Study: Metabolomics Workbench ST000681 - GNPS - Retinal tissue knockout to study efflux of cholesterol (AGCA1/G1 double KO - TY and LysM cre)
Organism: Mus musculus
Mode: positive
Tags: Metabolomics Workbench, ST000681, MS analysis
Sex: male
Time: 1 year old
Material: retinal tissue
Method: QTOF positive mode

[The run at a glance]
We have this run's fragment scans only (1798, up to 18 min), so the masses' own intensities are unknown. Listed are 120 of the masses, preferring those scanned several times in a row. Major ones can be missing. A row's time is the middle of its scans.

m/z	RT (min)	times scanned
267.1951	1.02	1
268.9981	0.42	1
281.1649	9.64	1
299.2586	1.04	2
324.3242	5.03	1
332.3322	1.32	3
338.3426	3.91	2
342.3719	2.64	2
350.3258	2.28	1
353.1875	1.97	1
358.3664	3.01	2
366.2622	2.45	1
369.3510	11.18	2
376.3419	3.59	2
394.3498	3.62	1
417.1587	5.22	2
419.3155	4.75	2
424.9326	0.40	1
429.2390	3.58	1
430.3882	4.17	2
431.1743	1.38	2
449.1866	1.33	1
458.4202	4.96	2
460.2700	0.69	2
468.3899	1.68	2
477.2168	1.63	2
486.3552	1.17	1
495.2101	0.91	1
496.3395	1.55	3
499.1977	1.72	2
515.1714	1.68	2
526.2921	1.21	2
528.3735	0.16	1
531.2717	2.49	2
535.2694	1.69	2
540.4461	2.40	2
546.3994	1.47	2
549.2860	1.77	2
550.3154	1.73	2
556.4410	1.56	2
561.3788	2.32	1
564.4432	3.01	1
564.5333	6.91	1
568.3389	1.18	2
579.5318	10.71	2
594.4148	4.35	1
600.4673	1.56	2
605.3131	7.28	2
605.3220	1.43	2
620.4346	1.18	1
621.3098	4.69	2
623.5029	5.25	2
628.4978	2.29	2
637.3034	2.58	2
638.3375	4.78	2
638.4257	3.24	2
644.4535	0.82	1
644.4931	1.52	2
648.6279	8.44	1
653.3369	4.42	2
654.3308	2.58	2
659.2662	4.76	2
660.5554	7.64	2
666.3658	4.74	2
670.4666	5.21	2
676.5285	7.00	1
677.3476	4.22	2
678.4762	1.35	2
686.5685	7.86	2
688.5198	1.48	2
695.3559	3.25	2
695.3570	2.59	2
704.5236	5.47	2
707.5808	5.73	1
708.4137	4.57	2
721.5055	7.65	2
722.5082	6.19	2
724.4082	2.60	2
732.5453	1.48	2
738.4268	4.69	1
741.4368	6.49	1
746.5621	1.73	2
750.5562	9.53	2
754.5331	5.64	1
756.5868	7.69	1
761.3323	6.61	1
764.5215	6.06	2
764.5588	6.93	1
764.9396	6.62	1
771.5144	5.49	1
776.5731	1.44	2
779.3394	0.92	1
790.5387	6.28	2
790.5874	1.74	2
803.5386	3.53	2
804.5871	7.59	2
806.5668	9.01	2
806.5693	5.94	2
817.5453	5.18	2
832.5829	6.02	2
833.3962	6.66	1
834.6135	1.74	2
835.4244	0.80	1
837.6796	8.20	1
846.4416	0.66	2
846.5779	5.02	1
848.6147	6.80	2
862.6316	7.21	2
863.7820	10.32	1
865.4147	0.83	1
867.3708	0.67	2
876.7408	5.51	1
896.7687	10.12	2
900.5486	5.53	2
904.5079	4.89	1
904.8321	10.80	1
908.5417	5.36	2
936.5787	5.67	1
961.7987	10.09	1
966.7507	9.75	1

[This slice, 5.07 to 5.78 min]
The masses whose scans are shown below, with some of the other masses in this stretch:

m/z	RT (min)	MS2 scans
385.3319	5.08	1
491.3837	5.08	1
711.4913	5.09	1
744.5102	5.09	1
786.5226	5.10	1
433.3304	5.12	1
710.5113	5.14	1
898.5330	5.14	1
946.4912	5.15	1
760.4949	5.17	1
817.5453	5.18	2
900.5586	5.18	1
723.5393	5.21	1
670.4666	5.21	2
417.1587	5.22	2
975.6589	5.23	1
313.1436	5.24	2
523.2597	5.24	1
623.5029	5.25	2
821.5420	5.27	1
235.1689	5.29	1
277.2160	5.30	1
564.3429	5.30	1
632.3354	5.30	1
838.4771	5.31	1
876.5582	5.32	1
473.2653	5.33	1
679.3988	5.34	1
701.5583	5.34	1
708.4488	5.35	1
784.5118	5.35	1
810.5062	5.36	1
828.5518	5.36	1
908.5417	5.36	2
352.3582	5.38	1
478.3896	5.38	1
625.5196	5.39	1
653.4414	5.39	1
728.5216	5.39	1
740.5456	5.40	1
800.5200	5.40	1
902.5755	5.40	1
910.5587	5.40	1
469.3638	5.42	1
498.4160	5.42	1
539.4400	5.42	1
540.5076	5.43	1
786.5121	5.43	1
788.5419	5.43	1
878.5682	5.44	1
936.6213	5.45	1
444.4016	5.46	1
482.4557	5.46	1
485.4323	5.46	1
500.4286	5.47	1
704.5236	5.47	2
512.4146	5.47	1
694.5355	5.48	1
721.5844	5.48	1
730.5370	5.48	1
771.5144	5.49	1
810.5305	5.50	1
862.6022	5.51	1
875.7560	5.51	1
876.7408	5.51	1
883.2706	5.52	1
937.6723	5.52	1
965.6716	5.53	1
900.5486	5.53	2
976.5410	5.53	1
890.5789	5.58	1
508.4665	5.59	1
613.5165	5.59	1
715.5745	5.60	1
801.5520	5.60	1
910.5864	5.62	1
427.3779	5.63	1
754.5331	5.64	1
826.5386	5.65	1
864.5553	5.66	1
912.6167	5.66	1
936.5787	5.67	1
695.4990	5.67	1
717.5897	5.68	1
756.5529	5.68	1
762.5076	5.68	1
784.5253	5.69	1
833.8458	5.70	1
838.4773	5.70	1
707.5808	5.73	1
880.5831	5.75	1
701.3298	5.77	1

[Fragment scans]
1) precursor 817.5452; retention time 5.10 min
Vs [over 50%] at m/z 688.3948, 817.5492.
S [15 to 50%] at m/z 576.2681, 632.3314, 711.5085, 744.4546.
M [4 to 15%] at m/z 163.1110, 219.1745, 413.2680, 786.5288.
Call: Best ion formula, uncertain: C48H73N4O7+. A better scan would help confirm this.
Peaks:
- 219.1745 = C15H23O+
- 576.2681 = C32H38N3O7+
- 632.3314 = C36H46N3O7+
- 688.3948 = C40H54N3O7+
- 744.4546 = C44H62N3O7+ loss of C4H11N
- 817.5492 = C48H73N4O7+ (precursor)

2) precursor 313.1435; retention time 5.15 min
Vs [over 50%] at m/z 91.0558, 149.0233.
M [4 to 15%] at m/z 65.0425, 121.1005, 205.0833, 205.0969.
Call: [M+H]+ of C19H20O4; probably Benzyl butyl phthalate, CCCCOC(=O)c1ccccc1C(=O)OCc1ccccc1 or a near isomer. A better scan would help confirm this.
Structure candidates for C19H20O4 [M+H]+, most likely first:
- Benzyl butyl phthalate, CCCCOC(=O)c1ccccc1C(=O)OCc1ccccc1 0.39
- something else 0.61
Peaks:
- 121.1005 = C9H13+
- 149.0233 = C8H5O3+

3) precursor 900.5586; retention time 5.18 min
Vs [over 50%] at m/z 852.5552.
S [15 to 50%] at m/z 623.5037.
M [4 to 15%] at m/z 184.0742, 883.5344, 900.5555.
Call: Best ion formula, uncertain: C47H83NO13P+.

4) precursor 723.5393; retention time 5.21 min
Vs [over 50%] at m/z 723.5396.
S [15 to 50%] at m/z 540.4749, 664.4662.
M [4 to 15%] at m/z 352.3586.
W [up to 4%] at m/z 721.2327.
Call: Tentatively the lipid SM 34:2;O2 (C39H77N2O6P, [M+Na]+).
Peaks:
- 352.3586 = C23H46NO+
- 664.4662 = C36H68NNaO6P+ loss of C3H9N
- 723.5396 = C39H77N2NaO6P+ (precursor)

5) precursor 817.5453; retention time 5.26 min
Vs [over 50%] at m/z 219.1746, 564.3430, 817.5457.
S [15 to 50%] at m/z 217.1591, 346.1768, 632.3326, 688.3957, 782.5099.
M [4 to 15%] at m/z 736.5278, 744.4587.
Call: Ion C48H73N4O7+, likely [M+NH4]+ of C48H69N3O7; structure open.
Structure candidates for C48H69N3O7 [M+NH4]+, most likely first:
- CC(C)(C)c1cc(Cn2c(=O)n(Cc3cc(C(C)(C)C)c(O)c(C(C)(C)C)c3)c(=O)n(C(O)c3cc(C(C)(C)C)c(O)c(C(C)(C)C)c3)c2=O)cc(C(C)(C)C)c1O (in silico) 0.12
- CC(C)(C)c1cc(Cn2c(=O)n(Cc3cc(C(C)(C)C)c(O)c(C(C)(C)C)c3)c(=O)n(Cc3cc(C(C)(C)C)c(O)c(C(C)(C)CO)c3)c2=O)cc(C(C)(C)C)c1O (in silico) 0.04
- something else 0.84
Peaks:
- 217.1591 = C15H21O+
- 219.1746 = C15H23O+
- 346.1768 = C18H24N3O4+
- 564.3430 = C33H46N3O5+
- 632.3326 = C36H46N3O7+
- 688.3957 = C40H54N3O7+
- 736.5278 = C44H70N3O6+ loss of C4H3NO
- 744.4587 = C44H62N3O7+ loss of C4H11N
- 782.5099 = C48H68N3O6+ loss of H2O + NH3
- 817.5457 = C48H73N4O7+ (precursor)

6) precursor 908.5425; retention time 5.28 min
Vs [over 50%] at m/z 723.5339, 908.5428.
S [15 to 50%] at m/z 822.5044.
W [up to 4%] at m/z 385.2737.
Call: Fragments are those of a phosphatidylserine. Mass fits PS 46:12, C52H78NO10P, as [M+H]+.
Peaks:
- 822.5044 = C48H73NO8P+ loss of C4H6O2
- 908.5428 = C52H79NO10P+ (precursor)

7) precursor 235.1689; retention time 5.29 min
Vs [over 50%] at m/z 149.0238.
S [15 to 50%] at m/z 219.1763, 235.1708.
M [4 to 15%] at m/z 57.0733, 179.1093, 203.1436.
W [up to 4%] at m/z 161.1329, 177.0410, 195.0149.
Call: Ion C15H23O2+, likely [M+H]+ of C15H22O2; structure open. Much of the strong signal is not assigned to this ion.

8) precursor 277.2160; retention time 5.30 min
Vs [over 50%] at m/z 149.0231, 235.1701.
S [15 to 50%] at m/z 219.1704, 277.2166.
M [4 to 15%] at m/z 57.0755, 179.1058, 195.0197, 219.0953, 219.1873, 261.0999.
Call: Ion C18H29O2+, likely [M+H]+ of C18H28O2; structure open. A better scan would help confirm this.
Peaks:
- 179.1058 = C11H15O2+ loss of C7H14
- 235.1701 = C15H23O2+ loss of C3H6
- 277.2166 = C18H29O2+ (precursor)

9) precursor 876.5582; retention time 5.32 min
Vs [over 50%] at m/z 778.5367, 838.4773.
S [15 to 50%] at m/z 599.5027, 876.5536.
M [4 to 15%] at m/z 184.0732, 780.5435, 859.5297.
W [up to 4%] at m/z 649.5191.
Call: The ion is C45H83NO13P+.
Peaks:
- 184.0732 = C5H15NO4P+
- 599.5027 = C39H67O4+
- 859.5297 = C45H80O13P+ loss of NH3
- 876.5536 = C45H83NO13P+ (precursor)

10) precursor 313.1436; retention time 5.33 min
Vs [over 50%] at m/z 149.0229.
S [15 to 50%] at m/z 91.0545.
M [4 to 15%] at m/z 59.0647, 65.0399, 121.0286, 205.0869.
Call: [M+H]+ of C19H20O4; probably Benzyl butyl phthalate, CCCCOC(=O)c1ccccc1C(=O)OCc1ccccc1 or a near isomer.
Structure candidates for C19H20O4 [M+H]+, most likely first:
- Benzyl butyl phthalate, CCCCOC(=O)c1ccccc1C(=O)OCc1ccccc1 0.45
- something else 0.55
Peaks:
- 65.0399 = C5H5+
- 91.0545 = C7H7+
- 121.0286 = C7H5O2+
- 149.0229 = C8H5O3+
- 205.0869 = C12H13O3+

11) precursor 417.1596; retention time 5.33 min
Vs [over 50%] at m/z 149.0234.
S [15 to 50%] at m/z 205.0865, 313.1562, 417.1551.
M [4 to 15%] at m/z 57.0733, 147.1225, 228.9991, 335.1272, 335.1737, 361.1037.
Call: [M+H]+ of C21H30Cl2O4; a weak lead is CCCCCCCCCCCOC(=O)c1ccccc1C(=O)OCC(Cl)Cl or something close to it.
Peaks:
- 149.0234 = C8H5O3+
- 205.0865 = C12H13O3+
- 313.1562 = C17H26ClO3+

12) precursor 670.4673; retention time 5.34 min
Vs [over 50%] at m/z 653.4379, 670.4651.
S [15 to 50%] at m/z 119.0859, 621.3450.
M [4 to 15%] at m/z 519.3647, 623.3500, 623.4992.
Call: Ion C40H64NO7+, likely [M+NH4]+ of C40H60O7; structure open.
Peaks:
- 119.0859 = C9H11+
- 653.4379 = C40H61O7+ loss of NH3
- 670.4651 = C40H64NO7+ (precursor)

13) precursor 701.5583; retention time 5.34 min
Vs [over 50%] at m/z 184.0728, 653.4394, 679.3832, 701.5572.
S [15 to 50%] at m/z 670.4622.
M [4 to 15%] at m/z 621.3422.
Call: Level 3: SM 34:2;O2 | C39H77N2O6P | [M+H]+. Sum composition; the individual chains are not resolved.
Peaks:
- 184.0728 = C5H15NO4P+
- 701.5572 = C39H78N2O6P+ (precursor)

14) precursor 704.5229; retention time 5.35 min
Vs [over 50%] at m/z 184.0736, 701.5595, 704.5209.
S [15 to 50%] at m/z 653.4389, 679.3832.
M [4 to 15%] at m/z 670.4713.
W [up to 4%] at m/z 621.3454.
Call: Lipid: PC 30:1 (C38H74NO8P, [M+H]+). Only the total of carbons and double bonds is known.
Peaks:
- 184.0736 = C5H15NO4P+
- 704.5209 = C38H75NO8P+ (precursor)

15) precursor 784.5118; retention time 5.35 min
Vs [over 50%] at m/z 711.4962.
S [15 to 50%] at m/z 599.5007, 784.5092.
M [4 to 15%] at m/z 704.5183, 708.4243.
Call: The ion is C42H75NO10P+.
Peaks:
- 711.4962 = C40H72O8P+ loss of C2H3NO2
- 784.5092 = C42H75NO10P+ (precursor)

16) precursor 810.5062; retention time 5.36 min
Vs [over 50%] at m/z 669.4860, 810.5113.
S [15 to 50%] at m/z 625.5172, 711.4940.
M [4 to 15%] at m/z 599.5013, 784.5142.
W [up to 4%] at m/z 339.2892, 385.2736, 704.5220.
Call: [M+H]+ of PE 42:11, C47H72NO8P (rule-based lipid annotation).
Peaks:
- 339.2892 = C21H39O3+
- 810.5113 = C47H73NO8P+ (precursor)

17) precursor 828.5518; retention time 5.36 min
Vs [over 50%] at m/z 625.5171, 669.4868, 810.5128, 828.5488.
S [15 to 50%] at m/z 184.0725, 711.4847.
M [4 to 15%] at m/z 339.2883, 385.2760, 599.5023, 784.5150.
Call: Best ion formula, uncertain: C48H79NO8P+.

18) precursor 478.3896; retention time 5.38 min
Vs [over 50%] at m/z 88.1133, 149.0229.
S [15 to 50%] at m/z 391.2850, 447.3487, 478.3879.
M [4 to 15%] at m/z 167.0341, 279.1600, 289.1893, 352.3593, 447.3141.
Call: Best ion formula, uncertain: C29H52NO4+.
Peaks:
- 88.1133 = C5H14N+
- 149.0229 = C8H5O3+
- 167.0341 = C8H7O4+
- 279.1600 = C16H23O4+
- 352.3593 = C23H46NO+
- 391.2850 = C24H39O4+ loss of C5H13N
- 447.3487 = C28H47O4+ loss of CH5N
- 478.3879 = C29H52NO4+ (precursor)

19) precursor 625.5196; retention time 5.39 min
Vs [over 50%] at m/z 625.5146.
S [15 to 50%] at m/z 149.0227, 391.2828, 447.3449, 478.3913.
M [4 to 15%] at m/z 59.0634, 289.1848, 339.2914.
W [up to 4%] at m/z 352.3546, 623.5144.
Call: Formula: undetermined. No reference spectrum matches.

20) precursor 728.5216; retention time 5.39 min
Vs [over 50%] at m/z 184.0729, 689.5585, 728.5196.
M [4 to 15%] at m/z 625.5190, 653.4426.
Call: Fragments are those of a phosphatidylcholine. Mass fits PC 32:3, C40H74NO8P, as [M+H]+. Sum composition; the individual chains are not resolved.
Peaks:
- 184.0729 = C5H15NO4P+
- 728.5196 = C40H75NO8P+ (precursor)

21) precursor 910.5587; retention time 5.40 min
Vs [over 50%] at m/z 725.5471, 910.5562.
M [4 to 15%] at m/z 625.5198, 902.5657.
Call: PS 46:11, C52H80NO10P, [M+H]+; phosphatidylserine by its class-specific fragments.

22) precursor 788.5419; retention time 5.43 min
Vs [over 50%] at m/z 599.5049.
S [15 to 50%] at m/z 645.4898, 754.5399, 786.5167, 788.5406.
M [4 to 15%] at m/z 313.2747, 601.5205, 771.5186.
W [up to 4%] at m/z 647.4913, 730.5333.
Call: [M+NH4]+ of PG 36:4, C42H75O10P (rule-based lipid annotation). Sum composition; the individual chains are not resolved.
Peaks:
- 313.2747 = C19H37O3+
- 599.5049 = C39H67O4+
- 601.5205 = C39H69O4+
- 771.5186 = C42H76O10P+ loss of NH3
- 788.5406 = C42H79NO10P+ (precursor)

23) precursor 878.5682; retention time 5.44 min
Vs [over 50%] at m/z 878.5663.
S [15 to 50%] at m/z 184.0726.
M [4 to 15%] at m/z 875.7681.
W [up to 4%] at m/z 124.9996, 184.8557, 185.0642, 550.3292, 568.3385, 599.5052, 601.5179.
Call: Level 3: PC 44:12 | C52H80NO8P | [M+H]+.
Peaks:
- 124.9996 = C2H6O4P+
- 184.0726 = C5H15NO4P+
- 550.3292 = C30H49NO6P+
- 568.3385 = C30H51NO7P+
- 599.5052 = C39H67O4+
- 601.5179 = C39H69O4+
- 878.5663 = C52H81NO8P+ (precursor)

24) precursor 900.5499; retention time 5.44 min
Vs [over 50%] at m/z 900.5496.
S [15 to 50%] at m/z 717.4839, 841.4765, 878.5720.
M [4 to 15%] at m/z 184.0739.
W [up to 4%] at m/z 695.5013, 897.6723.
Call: Best ion formula, uncertain: C52H80NNaO8P+.
Peaks:
- 841.4765 = C49H71NaO8P+ loss of C3H9N
- 900.5496 = C52H80NNaO8P+ (precursor)

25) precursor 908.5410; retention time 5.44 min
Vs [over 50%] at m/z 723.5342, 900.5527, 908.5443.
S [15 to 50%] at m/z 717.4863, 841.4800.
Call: Fragments are those of a phosphatidylserine. Mass fits PS 46:12, C52H78NO10P, as [M+H]+.
Peaks:
- 841.4800 = C51H70O8P+
- 908.5443 = C52H79NO10P+ (precursor)

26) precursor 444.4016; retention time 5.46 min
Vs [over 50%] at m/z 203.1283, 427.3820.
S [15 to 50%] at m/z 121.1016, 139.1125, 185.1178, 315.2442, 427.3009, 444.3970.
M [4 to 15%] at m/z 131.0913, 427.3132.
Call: Ion C26H54NO4+, likely [M+NH4]+ of C26H50O4; structure open.
Peaks:
- 121.1016 = C9H13+
- 139.1125 = C9H15O+
- 185.1178 = C10H17O3+
- 203.1283 = C10H19O4+
- 427.3820 = C26H51O4+ loss of NH3

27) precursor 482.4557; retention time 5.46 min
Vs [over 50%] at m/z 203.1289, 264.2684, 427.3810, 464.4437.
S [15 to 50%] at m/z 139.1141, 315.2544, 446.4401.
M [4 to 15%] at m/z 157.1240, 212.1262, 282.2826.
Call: Level 3: Cer 18:1;O2/12:0 | C30H59NO3 | [M+H]+. Double-bond positions are not determined.
Peaks:
- 157.1240 = C9H17O2+
- 264.2684 = C18H34N+
- 446.4401 = C30H56NO+ loss of 2 H2O
- 464.4437 = C30H58NO2+ loss of H2O

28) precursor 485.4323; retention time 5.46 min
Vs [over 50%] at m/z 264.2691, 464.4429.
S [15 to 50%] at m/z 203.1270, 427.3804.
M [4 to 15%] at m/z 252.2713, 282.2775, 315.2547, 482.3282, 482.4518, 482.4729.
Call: Best ion formula, uncertain: C28H57N2O4+. Another ion of the same compound would help confirm this.
Peaks:
- 203.1270 = C10H19O4+
- 264.2691 = C18H34N+
- 315.2547 = C18H35O4+
- 427.3804 = C26H51O4+ loss of C2H6N2

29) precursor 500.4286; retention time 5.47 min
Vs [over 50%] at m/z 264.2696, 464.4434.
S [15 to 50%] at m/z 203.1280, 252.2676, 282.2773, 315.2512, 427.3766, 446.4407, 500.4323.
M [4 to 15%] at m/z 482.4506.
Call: Best ion formula, uncertain: C29H58NO5+.
Peaks:
- 203.1280 = C10H19O4+
- 252.2676 = C17H34N+
- 264.2696 = C18H34N+
- 315.2512 = C18H35O4+
- 427.3766 = C26H51O4+ loss of C3H7NO
- 500.4323 = C29H58NO5+ (precursor)

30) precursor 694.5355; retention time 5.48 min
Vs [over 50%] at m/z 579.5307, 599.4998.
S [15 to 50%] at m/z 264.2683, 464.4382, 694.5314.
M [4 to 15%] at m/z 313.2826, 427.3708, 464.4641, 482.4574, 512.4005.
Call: Best ion formula, uncertain: C37H77NO8P+. The call may need more than this one scan.

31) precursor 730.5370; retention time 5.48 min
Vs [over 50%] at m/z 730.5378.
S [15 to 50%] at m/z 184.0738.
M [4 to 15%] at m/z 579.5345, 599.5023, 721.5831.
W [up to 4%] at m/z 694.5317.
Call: Fragments are those of a phosphatidylcholine. Mass fits PC 32:2, C40H76NO8P, as [M+H]+. Sum composition; the individual chains are not resolved.
Peaks:
- 184.0738 = C5H15NO4P+
- 579.5345 = C37H71O4+
- 599.5023 = C39H67O4+
- 730.5378 = C40H77NO8P+ (precursor)

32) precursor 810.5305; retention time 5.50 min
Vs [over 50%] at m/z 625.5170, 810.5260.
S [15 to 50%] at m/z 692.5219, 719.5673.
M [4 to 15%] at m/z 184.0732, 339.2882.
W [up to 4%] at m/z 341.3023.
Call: Fragments are those of a phosphatidylserine. Mass fits PS 38:5, C44H76NO10P, as [M+H]+.
Peaks:
- 339.2882 = C21H39O3+
- 810.5260 = C44H77NO10P+ (precursor)

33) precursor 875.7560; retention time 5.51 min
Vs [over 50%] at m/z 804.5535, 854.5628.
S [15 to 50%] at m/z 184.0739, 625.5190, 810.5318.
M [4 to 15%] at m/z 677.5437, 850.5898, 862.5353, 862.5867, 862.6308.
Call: Best ion formula, uncertain: C50H104N2O7P+. Much of the strong signal is not assigned to this ion.

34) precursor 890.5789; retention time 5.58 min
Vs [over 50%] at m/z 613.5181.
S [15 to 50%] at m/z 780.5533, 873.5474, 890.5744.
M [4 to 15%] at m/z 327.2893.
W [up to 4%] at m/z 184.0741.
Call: The ion is C46H85NO13P+.
Peaks:
- 327.2893 = C20H39O3+
- 613.5181 = C40H69O4+
- 873.5474 = C46H82O13P+ loss of NH3
- 890.5744 = C46H85NO13P+ (precursor)

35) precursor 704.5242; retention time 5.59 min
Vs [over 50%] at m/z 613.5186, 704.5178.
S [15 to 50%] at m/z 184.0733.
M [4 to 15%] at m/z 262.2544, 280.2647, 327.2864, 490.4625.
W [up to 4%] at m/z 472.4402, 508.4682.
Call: phosphatidylcholine; PC 30:1; C38H74NO8P; [M+H]+. Sum composition; the individual chains are not resolved.
Peaks:
- 184.0733 = C5H15NO4P+
- 262.2544 = C18H32N+
- 280.2647 = C18H34NO+
- 490.4625 = C32H60NO2+
- 704.5178 = C38H75NO8P+ (precursor)

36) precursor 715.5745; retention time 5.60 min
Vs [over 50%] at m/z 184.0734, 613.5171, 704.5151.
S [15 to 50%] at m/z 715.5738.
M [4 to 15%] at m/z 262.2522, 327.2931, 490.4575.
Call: [M+H]+ of SM 35:2;O2, C40H79N2O6P (rule-based lipid annotation). Sum composition; the individual chains are not resolved.
Peaks:
- 184.0734 = C5H15NO4P+
- 262.2522 = C18H32N+
- 715.5738 = C40H80N2O6P+ (precursor)

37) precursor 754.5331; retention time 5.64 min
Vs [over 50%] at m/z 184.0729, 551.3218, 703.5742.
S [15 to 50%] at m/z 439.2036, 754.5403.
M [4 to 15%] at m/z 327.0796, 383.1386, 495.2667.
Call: [M+H]+ of PC 34:4, C42H76NO8P (rule-based lipid annotation).
Peaks:
- 184.0729 = C5H15NO4P+
- 754.5403 = C42H77NO8P+ (precursor)

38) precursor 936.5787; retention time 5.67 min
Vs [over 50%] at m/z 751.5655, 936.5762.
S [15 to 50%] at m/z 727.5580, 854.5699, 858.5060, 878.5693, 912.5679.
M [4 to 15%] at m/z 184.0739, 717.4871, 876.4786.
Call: Best ion formula, uncertain: C54H83NO10P+.

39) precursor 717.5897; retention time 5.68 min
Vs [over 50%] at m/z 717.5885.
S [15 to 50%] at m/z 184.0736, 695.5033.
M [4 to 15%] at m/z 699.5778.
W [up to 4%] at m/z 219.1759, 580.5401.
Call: Fragments are those of a sphingomyelin. Mass fits SM 35:1;O2, C40H81N2O6P, as [M+H]+. Only the total of carbons and double bonds is known.
Peaks:
- 184.0736 = C5H15NO4P+
- 219.1759 = C15H23O+
- 699.5778 = C40H80N2O5P+ loss of H2O
- 717.5885 = C40H82N2O6P+ (precursor)

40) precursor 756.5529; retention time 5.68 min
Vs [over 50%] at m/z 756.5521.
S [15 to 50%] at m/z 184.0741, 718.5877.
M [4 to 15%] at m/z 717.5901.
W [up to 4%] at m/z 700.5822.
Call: Level 3: PC 34:3 | C42H78NO8P | [M+H]+. Sum composition; the individual chains are not resolved.
Peaks:
- 184.0741 = C5H15NO4P+
- 756.5521 = C42H79NO8P+ (precursor)

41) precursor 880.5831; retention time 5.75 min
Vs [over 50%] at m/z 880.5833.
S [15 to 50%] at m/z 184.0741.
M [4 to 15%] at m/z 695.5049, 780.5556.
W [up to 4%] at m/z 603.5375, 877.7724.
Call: phosphatidylcholine; PC 44:11; C52H82NO8P; [M+H]+.
Peaks:
- 184.0741 = C5H15NO4P+
- 603.5375 = C39H71O4+
- 880.5833 = C52H83NO8P+ (precursor)

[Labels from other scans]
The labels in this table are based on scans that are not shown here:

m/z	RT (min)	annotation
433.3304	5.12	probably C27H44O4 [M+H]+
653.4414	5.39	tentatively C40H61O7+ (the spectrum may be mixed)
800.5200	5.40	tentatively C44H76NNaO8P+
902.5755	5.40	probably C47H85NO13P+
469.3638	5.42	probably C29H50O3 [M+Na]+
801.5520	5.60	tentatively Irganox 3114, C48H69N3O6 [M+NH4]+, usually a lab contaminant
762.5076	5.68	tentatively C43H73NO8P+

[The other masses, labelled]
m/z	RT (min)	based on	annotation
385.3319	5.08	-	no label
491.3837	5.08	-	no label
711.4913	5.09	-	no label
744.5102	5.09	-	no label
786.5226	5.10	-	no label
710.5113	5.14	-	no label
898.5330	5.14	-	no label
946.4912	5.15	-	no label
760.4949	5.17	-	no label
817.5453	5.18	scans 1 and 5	probably C48H69N3O7 [M+NH4]+
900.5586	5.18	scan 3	tentatively C47H83NO13P+
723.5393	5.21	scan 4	tentatively SM 34:2;O2, C39H77N2O6P [M+Na]+
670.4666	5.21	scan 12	probably C40H60O7 [M+NH4]+
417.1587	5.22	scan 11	tentatively CCCCCCCCCCCOC(=O)c1ccccc1C(=O)OCC(Cl)Cl or an isomer, C21H30Cl2O4 [M+H]+
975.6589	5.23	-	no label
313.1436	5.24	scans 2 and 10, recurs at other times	likely Benzyl butyl phthalate or an isomer, C19H20O4 [M+H]+, usually a lab contaminant (perhaps background, or a peak's tail)
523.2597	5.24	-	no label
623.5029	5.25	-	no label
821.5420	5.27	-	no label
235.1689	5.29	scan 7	probably C15H22O2 [M+H]+ (the spectrum may be mixed)
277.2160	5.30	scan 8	probably C18H28O2 [M+H]+
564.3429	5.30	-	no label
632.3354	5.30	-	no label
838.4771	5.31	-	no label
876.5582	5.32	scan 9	C45H83NO13P+
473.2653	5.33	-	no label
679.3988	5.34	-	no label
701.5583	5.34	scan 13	SM 34:2;O2, C39H77N2O6P [M+H]+
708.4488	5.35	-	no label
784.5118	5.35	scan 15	C42H75NO10P+
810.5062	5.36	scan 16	PE 42:11, C47H72NO8P [M+H]+
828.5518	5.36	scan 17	tentatively C48H79NO8P+
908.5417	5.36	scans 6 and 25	PS 46:12, C52H78NO10P [M+H]+
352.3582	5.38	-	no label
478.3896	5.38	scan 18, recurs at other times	tentatively C29H52NO4+ (perhaps background, or a peak's tail)
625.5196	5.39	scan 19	no label
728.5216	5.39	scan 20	PC 32:3, C40H74NO8P [M+H]+
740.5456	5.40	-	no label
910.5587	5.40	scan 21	PS 46:11, C52H80NO10P [M+H]+
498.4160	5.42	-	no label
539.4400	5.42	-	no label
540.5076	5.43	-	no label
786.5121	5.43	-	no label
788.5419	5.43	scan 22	PG 36:4 or its isomer BMP, C42H75O10P [M+NH4]+
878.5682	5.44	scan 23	PC 44:12, C52H80NO8P [M+H]+
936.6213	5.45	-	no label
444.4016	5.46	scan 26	probably C26H50O4 [M+NH4]+
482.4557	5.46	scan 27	Cer 18:1;O2/12:0, C30H59NO3 [M+H]+
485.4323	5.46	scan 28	tentatively C28H57N2O4+
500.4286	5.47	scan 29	tentatively C29H58NO5+
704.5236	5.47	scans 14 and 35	PC 30:1, C38H74NO8P [M+H]+
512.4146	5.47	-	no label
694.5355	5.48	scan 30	tentatively C37H77NO8P+
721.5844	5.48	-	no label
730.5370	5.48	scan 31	PC 32:2, C40H76NO8P [M+H]+
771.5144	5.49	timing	probably [M+H]+ of the molecule that gives 788.5419 (PG 36:4 or its isomer BMP)
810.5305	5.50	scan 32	PS 38:5, C44H76NO10P [M+H]+
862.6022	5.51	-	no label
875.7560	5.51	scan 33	tentatively C50H104N2O7P+ (the spectrum may be mixed)
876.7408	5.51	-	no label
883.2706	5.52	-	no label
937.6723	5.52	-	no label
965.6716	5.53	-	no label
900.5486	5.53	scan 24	tentatively C52H80NNaO8P+
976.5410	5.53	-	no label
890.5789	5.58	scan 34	C46H85NO13P+
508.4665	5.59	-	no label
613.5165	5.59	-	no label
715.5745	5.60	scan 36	SM 35:2;O2, C40H79N2O6P [M+H]+
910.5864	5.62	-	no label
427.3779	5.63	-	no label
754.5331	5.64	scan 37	PC 34:4, C42H76NO8P [M+H]+
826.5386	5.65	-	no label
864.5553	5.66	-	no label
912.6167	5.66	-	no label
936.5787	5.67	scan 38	tentatively C54H83NO10P+
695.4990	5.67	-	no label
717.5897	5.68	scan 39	SM 35:1;O2, C40H81N2O6P [M+H]+
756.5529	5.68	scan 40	PC 34:3, C42H78NO8P [M+H]+
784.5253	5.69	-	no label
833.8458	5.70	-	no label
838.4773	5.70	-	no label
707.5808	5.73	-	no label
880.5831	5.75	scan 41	PC 44:11, C52H82NO8P [M+H]+
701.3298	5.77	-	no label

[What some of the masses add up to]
- At 5.43 min, 2 masses probably come from one molecule, PG 36:4 or its isomer BMP (C42H75O10P): 788.5419 [M+NH4]+ and 771.5144 [M+H]+.